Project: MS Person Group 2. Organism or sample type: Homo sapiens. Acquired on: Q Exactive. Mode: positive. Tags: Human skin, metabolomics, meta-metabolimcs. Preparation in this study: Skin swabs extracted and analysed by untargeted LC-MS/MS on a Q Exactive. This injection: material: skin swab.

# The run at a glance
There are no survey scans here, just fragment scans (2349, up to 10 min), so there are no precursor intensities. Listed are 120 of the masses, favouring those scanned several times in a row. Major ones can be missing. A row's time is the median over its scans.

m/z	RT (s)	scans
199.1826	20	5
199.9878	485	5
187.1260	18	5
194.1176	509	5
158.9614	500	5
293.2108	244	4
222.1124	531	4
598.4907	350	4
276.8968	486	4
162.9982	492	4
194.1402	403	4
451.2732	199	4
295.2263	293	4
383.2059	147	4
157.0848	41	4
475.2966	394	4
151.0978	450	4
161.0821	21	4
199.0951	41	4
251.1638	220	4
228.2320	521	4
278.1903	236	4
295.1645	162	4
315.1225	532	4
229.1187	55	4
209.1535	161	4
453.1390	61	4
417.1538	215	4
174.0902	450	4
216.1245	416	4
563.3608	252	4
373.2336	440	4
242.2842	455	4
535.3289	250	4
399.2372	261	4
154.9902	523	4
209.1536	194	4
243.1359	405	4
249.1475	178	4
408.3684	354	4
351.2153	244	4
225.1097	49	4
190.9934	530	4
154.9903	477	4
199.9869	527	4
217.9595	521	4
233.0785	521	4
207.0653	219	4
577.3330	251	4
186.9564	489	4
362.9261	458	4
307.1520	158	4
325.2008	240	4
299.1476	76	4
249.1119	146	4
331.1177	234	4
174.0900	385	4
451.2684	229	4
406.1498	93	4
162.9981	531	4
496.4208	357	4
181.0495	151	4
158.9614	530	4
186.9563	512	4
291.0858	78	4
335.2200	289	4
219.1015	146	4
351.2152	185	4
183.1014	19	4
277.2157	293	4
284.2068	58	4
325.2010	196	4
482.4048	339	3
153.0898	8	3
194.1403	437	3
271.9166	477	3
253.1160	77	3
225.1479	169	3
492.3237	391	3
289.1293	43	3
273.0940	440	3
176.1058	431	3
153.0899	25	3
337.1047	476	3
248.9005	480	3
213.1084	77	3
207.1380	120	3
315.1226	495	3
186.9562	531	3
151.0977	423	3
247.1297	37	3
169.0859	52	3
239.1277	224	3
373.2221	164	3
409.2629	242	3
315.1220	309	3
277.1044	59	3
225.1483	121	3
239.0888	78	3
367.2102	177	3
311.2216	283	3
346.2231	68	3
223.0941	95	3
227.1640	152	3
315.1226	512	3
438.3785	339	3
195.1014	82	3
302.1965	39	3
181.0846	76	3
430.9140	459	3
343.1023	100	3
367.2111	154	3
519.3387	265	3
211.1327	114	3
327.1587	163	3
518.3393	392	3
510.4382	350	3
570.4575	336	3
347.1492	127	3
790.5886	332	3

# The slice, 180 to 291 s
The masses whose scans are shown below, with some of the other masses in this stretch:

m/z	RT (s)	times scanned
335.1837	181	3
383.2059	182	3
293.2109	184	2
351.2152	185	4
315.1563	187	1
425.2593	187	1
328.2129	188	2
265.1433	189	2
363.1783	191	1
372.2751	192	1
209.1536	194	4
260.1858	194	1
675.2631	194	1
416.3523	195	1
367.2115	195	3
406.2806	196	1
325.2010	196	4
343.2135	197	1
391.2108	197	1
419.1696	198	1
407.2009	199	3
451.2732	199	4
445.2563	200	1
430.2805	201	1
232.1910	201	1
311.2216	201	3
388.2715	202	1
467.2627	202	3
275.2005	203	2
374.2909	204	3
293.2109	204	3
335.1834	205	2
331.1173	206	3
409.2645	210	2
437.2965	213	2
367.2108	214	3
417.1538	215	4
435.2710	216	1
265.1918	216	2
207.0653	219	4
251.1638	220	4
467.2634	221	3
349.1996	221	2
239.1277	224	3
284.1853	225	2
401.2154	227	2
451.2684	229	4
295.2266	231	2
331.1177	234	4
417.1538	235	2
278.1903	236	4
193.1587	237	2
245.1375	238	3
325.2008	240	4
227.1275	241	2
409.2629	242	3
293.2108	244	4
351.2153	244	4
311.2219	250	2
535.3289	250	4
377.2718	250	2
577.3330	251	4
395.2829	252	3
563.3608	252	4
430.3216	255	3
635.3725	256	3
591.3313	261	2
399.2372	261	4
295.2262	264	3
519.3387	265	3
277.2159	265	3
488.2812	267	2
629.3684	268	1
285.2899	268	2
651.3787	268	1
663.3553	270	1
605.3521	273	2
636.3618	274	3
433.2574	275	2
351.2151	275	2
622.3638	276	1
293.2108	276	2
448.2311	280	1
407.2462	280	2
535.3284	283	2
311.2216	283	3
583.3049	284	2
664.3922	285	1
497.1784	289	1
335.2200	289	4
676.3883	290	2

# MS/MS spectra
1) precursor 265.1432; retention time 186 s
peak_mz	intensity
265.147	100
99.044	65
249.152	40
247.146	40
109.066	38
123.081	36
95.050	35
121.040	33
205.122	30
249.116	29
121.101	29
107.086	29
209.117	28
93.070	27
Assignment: Neutral losses: C2H4O2 to 205.122. By mass alone: 121.101 C9H13+, 107.086 C8H11+, 99.044 C5H7O2+, 95.050 C6H7O+, 93.070 C7H9+. No confident formula. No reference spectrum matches.

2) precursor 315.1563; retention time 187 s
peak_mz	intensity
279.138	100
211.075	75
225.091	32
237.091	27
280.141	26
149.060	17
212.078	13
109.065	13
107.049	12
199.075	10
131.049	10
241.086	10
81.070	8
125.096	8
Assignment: By mass alone: 109.065 C7H9O+, 107.049 C7H7O+, 81.070 C6H9+. No confident formula. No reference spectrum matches.

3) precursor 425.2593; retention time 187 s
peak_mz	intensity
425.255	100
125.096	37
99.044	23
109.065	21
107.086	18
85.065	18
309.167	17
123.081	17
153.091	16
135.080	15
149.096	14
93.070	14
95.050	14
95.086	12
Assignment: By mass alone: 149.096 C10H13O+, 109.065 C7H9O+, 107.086 C8H11+, 99.044 C5H7O2+, 95.086 C7H11+, 95.050 C6H7O+, 93.070 C7H9+, 85.065 C5H9O+. No confident formula. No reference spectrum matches.

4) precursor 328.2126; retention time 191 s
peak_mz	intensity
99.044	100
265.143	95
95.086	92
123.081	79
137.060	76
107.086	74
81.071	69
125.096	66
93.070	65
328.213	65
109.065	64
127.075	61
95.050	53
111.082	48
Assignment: Best ion formula, uncertain: C17H30NO5+. Another ion of the same compound would help confirm this. (p = 0.66).
Assigned peaks:
  328.213 = C17H30NO5+ (precursor)
  265.143 = C15H21O4+
  137.060 = C8H9O2+ loss of C9H21NO3
  127.075 = C7H11O2+
  109.065 = C7H9O+
  107.086 = C8H11+
  99.044 = C5H7O2+
  95.086 = C7H11+
  95.050 = C6H7O+
  93.070 = C7H9+
  81.071 = C6H9+

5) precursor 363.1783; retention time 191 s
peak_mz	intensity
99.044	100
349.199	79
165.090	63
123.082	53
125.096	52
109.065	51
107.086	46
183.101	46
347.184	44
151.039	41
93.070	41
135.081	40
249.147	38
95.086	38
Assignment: Best ion formula, uncertain: C18H28NaO6+. Another ion of the same compound would help confirm this. (p = 0.88).
Assigned peaks:
  249.147 = C13H22NaO3+ loss of C5H6O3
  183.101 = C10H15O3+ loss of C8H13NaO3
  151.039 = C8H7O3+
  109.065 = C7H9O+
  107.086 = C8H11+
  99.044 = C5H7O2+
  95.086 = C7H11+
  93.070 = C7H9+

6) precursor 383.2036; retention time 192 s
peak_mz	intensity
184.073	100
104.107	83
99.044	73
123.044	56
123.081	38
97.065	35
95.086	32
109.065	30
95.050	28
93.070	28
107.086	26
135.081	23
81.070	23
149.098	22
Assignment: By mass alone: 109.065 C7H9O+, 107.086 C8H11+, 104.107 C5H14NO+, 99.044 C5H7O2+, 97.065 C6H9O+, 95.086 C7H11+, 95.050 C6H7O+, 93.070 C7H9+, 81.070 C6H9+. Commonly read as 104.107 (choline), though other structures fit. No confident formula. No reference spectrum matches.

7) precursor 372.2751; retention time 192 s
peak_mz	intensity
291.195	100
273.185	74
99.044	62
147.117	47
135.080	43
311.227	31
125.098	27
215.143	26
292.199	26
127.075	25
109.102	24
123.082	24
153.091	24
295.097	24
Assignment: C20H38NO5+; most likely C20H34O5 as [M+NH4]+. No structure assigned. (p = 0.82).
Assigned peaks:
  291.195 = C18H27O3+
  273.185 = C18H25O2+
  153.091 = C9H13O2+
  147.117 = C11H15+
  127.075 = C7H11O2+
  109.102 = C8H13+
  99.044 = C5H7O2+

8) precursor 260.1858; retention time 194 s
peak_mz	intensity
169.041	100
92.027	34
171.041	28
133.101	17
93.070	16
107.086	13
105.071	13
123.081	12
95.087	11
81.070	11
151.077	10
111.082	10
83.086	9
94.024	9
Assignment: By mass alone: 83.086 C6H11+, 81.070 C6H9+. No confident formula. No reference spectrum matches.

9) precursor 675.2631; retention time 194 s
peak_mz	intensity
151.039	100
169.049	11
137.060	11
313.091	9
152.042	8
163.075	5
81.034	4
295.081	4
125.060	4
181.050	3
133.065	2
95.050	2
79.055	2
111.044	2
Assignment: [M+H]+ of C34H42O14; a weak lead is COc1cc(CC(CO)C(CO)Cc2ccc(OC3OC(COC(=O)c4ccc(O)c(OC)c4)C(O)C(O)C3O)c(OC)c2)ccc1O or something close to it. (p = 0.52). Likely class: Lignan glycosides.
Candidates for C34H42O14 [M+H]+, with the chance of each:
  COc1cc(CC(CO)C(CO)Cc2ccc(OC3OC(COC(=O)c4ccc(O)c(OC)c4)C(O)C(O)C3O)c(OC)c2)ccc1O, p=0.41
  none of these, p=0.59
Assigned peaks:
  313.091 = C14H17O8+
  169.049 = C8H9O4+
  163.075 = C10H11O2+
  151.039 = C8H7O3+
  137.060 = C8H9O2+

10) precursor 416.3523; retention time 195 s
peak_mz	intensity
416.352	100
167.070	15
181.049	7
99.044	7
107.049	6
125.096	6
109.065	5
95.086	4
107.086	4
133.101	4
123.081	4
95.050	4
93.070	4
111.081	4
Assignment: By mass alone: 133.101 C10H13+, 111.081 C7H11O+, 109.065 C7H9O+, 107.086 C8H11+, 107.049 C7H7O+, 99.044 C5H7O2+, 95.086 C7H11+, 95.050 C6H7O+, 93.070 C7H9+. No confident formula. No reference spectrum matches.

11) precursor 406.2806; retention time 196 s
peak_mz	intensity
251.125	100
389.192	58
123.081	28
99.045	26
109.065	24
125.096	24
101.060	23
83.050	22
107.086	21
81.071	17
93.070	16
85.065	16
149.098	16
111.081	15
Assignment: By mass alone: 111.081 C7H11O+, 109.065 C7H9O+, 107.086 C8H11+, 101.060 C5H9O2+, 99.045 C5H7O2+, 93.070 C7H9+, 85.065 C5H9O+, 83.050 C5H7O+. No confident formula. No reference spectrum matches.

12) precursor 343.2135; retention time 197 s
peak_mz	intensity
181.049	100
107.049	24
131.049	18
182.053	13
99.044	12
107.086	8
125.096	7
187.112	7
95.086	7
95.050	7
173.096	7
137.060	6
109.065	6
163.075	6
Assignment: By mass alone: 109.065 C7H9O+, 107.086 C8H11+, 107.049 C7H7O+, 99.044 C5H7O2+, 95.086 C7H11+, 95.050 C6H7O+. No confident formula. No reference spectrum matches.

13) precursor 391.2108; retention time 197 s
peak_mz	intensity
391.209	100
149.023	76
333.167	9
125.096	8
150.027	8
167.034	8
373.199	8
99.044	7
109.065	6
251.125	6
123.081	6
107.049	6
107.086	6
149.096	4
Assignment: Ranked ion formulas (unconfirmed): C22H31O6+, score 0.84. If C22H31O6+: assigned ions: 167.034 C8H7O4+, 149.096 C10H13O+, 149.023 C8H5O3+, 109.065 C7H9O+, 107.086 C8H11+, 107.049 C7H7O+, 99.044 C5H7O2+. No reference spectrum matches.

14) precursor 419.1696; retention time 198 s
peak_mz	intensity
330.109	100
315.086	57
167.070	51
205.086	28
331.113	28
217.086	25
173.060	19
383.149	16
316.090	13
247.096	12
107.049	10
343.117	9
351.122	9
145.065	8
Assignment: Likely syringaresinol, COc1cc(C2OCC3C(c4cc(OC)c(O)c(OC)c4)OCC23)cc(OC)c1O or a close isomer (C22H26O8, [M+H]+). (p = 0.80).
Candidates for C22H26O8 [M+H]+, with the chance of each:
  syringaresinol, COc1cc(C2OCC3C(c4cc(OC)c(O)c(OC)c4)OCC23)cc(OC)c1O, p=0.34
  none of these, p=0.66
Assigned peaks:
  383.149 = C22H23O6+ loss of 2 H2O
  351.122 = C21H19O5+
  343.117 = C19H19O6+ loss of C3H8O2
  330.109 = C18H18O6+•
  315.086 = C17H15O6+ loss of C5H12O2
  247.096 = C14H15O4+ loss of C8H12O4
  217.086 = C13H13O3+
  205.086 = C12H13O3+
  173.060 = C11H9O2+
  167.070 = C9H11O3+
  145.065 = C10H9O+
  107.049 = C7H7O+

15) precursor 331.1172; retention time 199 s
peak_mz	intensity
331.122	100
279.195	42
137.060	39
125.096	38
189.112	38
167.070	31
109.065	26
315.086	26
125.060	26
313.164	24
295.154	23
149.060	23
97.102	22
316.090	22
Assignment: By mass alone: 125.060 C7H9O2+, 109.065 C7H9O+, 97.102 C7H13+. No confident formula. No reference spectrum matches.

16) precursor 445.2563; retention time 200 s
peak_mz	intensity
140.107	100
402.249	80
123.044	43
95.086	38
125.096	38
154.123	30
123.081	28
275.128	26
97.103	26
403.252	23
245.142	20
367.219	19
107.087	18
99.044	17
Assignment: Best ion formula, uncertain: C24H38NaO6+. The call may need more than this one scan. Much of the strong signal is not assigned to this ion.

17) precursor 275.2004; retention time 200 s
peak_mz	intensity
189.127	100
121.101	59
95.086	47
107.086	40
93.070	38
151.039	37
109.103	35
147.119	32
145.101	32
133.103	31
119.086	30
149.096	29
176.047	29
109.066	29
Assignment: By mass alone: 149.096 C10H13O+, 145.101 C11H13+, 121.101 C9H13+, 119.086 C9H11+, 107.086 C8H11+, 95.086 C7H11+, 93.070 C7H9+. Ranked ion formulas (unconfirmed): C18H27O2+, score 0.31. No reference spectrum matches.

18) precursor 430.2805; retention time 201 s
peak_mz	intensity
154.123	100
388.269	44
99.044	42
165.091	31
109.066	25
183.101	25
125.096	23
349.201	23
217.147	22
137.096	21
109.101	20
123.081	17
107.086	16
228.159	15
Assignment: Best ion formula, uncertain: C22H40NO7+. The call may need more than this one scan. (p = 0.69).
Assigned peaks:
  388.269 = C20H38NO6+ loss of C2H2O
  349.201 = C20H29O5+
  228.159 = C12H22NO3+
  217.147 = C14H19NO+•
  183.101 = C10H15O3+
  165.091 = C10H13O2+
  154.123 = C9H16NO+
  137.096 = C9H13O+
  109.101 = C8H13+
  107.086 = C8H11+
  99.044 = C5H7O2+

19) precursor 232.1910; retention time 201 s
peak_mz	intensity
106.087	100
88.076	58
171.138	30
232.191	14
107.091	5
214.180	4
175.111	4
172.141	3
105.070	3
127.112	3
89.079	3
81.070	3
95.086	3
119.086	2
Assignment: Likely N,N-bis(2-hydroxyethyl)octanamide, CCCCCCCC(=O)N(CCO)CCO (C12H25NO3, [M+H]+). (p = 0.77). Likely class: Fatty Acyls.
Candidates for C12H25NO3 [M+H]+, with the chance of each:
  N,N-bis(2-hydroxyethyl)octanamide, CCCCCCCC(=O)N(CCO)CCO, p=0.77
  none of these, p=0.23
Assigned peaks:
  232.191 = C12H26NO3+ (precursor)
  214.180 = C12H24NO2+ loss of H2O
  171.138 = C10H19O2+ loss of C2H7NO
  106.087 = C4H12NO2+ from *N(CCO)CCO
  88.076 = C4H10NO+ loss of C8H16O2

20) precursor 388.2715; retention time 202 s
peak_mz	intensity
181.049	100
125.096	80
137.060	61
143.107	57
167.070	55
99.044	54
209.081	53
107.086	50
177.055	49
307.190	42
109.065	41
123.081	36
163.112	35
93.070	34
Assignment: By mass alone: 163.112 C11H15O+, 143.107 C8H15O2+, 109.065 C7H9O+, 107.086 C8H11+, 99.044 C5H7O2+, 93.070 C7H9+. No confident formula. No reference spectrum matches.

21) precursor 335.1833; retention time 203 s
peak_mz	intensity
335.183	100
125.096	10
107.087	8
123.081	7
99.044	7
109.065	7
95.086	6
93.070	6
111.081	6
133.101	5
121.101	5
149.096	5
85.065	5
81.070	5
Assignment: Best ion formula, uncertain: C17H28NaO5+. Another ion of the same compound would help confirm this. (p = 0.70).
Assigned peaks:
  335.183 = C17H28NaO5+ (precursor)
  149.096 = C10H13O+ loss of C7H15NaO4
  133.101 = C10H13+
  121.101 = C9H13+
  111.081 = C7H11O+
  109.065 = C7H9O+
  99.044 = C5H7O2+
  95.086 = C7H11+
  93.070 = C7H9+
  85.065 = C5H9O+
  81.070 = C6H9+

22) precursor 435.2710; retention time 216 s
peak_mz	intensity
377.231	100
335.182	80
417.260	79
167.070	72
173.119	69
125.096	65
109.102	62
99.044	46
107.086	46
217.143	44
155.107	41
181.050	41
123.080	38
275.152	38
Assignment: Neutral losses: H2O to 417.260. By mass alone: 155.107 C9H15O2+, 109.102 C8H13+, 107.086 C8H11+, 99.044 C5H7O2+. Ranked ion formulas (unconfirmed): C23H40NaO6+, score 0.15. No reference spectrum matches.

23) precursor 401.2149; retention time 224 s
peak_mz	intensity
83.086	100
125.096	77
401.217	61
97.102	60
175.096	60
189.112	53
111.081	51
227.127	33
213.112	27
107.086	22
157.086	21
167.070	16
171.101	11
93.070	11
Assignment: Best ion formula, uncertain: C20H33O8+. (p = 0.70).
Assigned peaks:
  401.217 = C20H33O8+ (precursor)
  227.127 = C12H19O4+ loss of C8H14O4
  213.112 = C11H17O4+ loss of C9H16O4
  189.112 = C9H17O4+
  175.096 = C8H15O4+
  171.101 = C9H15O3+
  167.070 = C9H11O3+
  157.086 = C8H13O3+
  111.081 = C7H11O+
  107.086 = C8H11+
  97.102 = C7H13+
  93.070 = C7H9+
  83.086 = C6H11+

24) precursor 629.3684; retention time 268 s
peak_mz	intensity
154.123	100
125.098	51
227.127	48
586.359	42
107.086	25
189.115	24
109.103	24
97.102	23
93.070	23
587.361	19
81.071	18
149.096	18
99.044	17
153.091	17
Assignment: By mass alone: 154.123 C9H16NO+, 149.096 C10H13O+, 107.086 C8H11+, 99.044 C5H7O2+, 97.102 C7H13+, 93.070 C7H9+, 81.071 C6H9+. No confident formula. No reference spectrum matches.

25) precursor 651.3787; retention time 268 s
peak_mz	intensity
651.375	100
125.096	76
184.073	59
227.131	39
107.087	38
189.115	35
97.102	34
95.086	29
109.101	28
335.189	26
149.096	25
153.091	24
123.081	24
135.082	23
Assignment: By mass alone: 153.091 C9H13O2+, 149.096 C10H13O+, 109.101 C8H13+, 97.102 C7H13+, 95.086 C7H11+. No confident formula. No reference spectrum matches.

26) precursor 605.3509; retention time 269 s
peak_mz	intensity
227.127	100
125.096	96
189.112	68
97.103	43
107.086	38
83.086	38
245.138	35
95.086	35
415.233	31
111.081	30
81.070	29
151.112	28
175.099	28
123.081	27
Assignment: C30H53O12+; most likely C30H52O12 as [M+H]+. No structure assigned. (p = 0.80).
Assigned peaks:
  415.233 = C21H35O8+ loss of C9H18O4
  245.138 = C12H21O5+
  227.127 = C12H19O4+
  189.112 = C9H17O4+
  151.112 = C10H15O+
  111.081 = C7H11O+
  107.086 = C8H11+
  95.086 = C7H11+
  83.086 = C6H11+
  81.070 = C6H9+

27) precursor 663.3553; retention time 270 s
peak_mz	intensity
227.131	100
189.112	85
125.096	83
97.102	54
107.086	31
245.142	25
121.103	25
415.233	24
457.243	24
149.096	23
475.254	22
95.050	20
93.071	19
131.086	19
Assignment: C32H55O14+; most likely C32H54O14 as [M+H]+. No structure assigned. (p = 0.89).
Assigned peaks:
  475.254 = C23H39O10+ loss of C9H16O4
  457.243 = C23H37O9+
  415.233 = C21H35O8+
  189.112 = C9H17O4+
  149.096 = C10H13O+
  131.086 = C10H11+
  107.086 = C8H11+
  97.102 = C7H13+
  95.050 = C6H7O+

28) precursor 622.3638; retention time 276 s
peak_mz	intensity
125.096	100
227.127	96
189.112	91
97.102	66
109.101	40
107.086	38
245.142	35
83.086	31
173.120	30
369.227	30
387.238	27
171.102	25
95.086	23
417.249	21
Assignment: By mass alone: 171.102 C9H15O3+, 109.101 C8H13+, 107.086 C8H11+, 97.102 C7H13+, 95.086 C7H11+, 83.086 C6H11+. No confident formula. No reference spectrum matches.

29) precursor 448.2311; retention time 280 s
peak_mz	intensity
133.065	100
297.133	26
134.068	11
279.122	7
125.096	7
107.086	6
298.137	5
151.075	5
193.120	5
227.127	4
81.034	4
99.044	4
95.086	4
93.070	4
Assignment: Best ion formula, uncertain: C24H34NO7+. This scan alone may not settle the call. (p = 0.74).
Assigned peaks:
  297.133 = C15H21O6+ loss of C9H13NO
  279.122 = C15H19O5+ loss of C9H15NO2
  227.127 = C12H19O4+
  151.075 = C9H11O2+
  133.065 = C9H9O+
  107.086 = C8H11+
  99.044 = C5H7O2+
  81.034 = C5H5O+

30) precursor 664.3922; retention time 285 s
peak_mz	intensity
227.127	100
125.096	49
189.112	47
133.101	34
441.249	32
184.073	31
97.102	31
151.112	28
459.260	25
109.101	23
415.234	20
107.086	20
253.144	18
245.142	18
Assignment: By mass alone: 151.112 C10H15O+, 133.101 C10H13+, 109.101 C8H13+, 107.086 C8H11+, 97.102 C7H13+. No confident formula. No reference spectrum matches.

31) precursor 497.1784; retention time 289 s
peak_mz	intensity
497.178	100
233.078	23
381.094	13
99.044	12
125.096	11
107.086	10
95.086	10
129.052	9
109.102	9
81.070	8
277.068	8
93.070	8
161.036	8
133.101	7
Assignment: Best ion formula, uncertain: C25H30NaO9+. Another ion of the same compound would help confirm this. (p = 0.69).
Assigned peaks:
  497.178 = C25H30NaO9+ (precursor)
  381.094 = C19H18NaO7+ loss of C6H12O2
  277.068 = C12H14NaO6+
  233.078 = C11H14NaO4+
  133.101 = C10H13+
  129.052 = C4H10NaO3+
  109.102 = C8H13+
  107.086 = C8H11+
  99.044 = C5H7O2+
  95.086 = C7H11+
  93.070 = C7H9+
  81.070 = C6H9+

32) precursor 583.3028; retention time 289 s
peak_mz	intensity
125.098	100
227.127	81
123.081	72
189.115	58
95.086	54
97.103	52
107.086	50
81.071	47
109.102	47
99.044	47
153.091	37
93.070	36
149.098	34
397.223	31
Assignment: By mass alone: 109.102 C8H13+, 107.086 C8H11+, 99.044 C5H7O2+, 95.086 C7H11+, 93.070 C7H9+, 81.071 C6H9+. No confident formula. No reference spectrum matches.

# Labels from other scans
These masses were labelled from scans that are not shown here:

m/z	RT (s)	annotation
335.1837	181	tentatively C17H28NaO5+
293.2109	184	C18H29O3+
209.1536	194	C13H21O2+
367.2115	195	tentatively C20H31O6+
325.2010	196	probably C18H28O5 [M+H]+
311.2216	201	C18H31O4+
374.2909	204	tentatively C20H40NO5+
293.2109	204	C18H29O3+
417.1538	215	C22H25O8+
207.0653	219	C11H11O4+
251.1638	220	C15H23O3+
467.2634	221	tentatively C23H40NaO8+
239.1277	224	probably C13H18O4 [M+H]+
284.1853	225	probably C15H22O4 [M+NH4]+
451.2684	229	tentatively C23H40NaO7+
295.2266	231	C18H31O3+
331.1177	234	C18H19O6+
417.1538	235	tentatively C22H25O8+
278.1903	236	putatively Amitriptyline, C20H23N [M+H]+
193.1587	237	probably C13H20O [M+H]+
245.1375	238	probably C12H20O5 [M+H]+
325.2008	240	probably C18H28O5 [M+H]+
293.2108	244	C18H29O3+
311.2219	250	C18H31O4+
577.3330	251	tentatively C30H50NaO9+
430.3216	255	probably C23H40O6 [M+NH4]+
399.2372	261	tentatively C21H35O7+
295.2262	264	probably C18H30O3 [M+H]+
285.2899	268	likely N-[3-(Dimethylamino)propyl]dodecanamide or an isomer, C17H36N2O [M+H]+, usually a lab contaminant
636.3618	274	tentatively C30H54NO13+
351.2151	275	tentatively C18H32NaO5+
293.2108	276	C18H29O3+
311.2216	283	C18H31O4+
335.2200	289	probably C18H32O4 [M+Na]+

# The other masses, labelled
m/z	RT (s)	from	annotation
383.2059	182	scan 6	no label
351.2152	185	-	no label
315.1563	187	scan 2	no label
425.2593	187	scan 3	no label
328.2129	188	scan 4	tentatively C17H30NO5+
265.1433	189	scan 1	no label
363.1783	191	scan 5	tentatively C18H28NaO6+
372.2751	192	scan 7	probably C20H34O5 [M+NH4]+
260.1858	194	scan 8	no label
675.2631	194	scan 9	tentatively COc1cc(CC(CO)C(CO)Cc2ccc(OC3OC(COC(=O)c4ccc(O)c(OC)c4)C(O)C(O)C3O)c(OC)c2)ccc1O or an isomer, C34H42O14 [M+H]+
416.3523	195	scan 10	no label
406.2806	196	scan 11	no label
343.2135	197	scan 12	no label
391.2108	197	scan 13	no label
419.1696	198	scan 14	likely syringaresinol or an isomer, C22H26O8 [M+H]+
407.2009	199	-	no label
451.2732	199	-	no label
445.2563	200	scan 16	tentatively C24H38NaO6+ (the spectrum may be mixed)
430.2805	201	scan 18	tentatively C22H40NO7+
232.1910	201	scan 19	likely N,N-bis(2-hydroxyethyl)octanamide, C12H25NO3 [M+H]+, usually a lab contaminant
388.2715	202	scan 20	no label
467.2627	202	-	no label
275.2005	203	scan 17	no label
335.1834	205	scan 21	tentatively C17H28NaO5+
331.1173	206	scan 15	no label
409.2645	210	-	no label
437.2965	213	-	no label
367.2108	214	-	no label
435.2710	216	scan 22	no label
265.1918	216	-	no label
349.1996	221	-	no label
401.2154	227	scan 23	tentatively C20H33O8+
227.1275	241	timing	probably [M+H-H2O]+ of the molecule that gives 245.1375 (C12H20O5)
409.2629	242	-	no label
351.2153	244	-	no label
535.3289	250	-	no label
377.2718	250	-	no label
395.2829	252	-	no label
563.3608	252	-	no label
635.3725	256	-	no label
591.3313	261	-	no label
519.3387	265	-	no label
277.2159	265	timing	probably [M+H-H2O]+ of the molecule that gives 295.2262 (C18H30O3)
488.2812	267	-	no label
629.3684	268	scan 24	no label
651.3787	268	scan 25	no label
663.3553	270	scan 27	probably C32H54O14 [M+H]+
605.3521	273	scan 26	probably C30H52O12 [M+H]+
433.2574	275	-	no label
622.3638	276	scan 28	no label
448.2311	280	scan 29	tentatively C24H34NO7+
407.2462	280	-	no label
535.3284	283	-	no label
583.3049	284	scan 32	no label
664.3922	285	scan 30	no label
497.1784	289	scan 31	tentatively C25H30NaO9+
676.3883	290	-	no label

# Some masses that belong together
- At 238 s, 2 masses probably come from one molecule, C12H20O5: 245.1375 [M+H]+ and 227.1275 [M+H-H2O]+.
- At 264 s, 2 masses probably come from one molecule, C18H30O3: 295.2262 [M+H]+ and 277.2159 [M+H-H2O]+.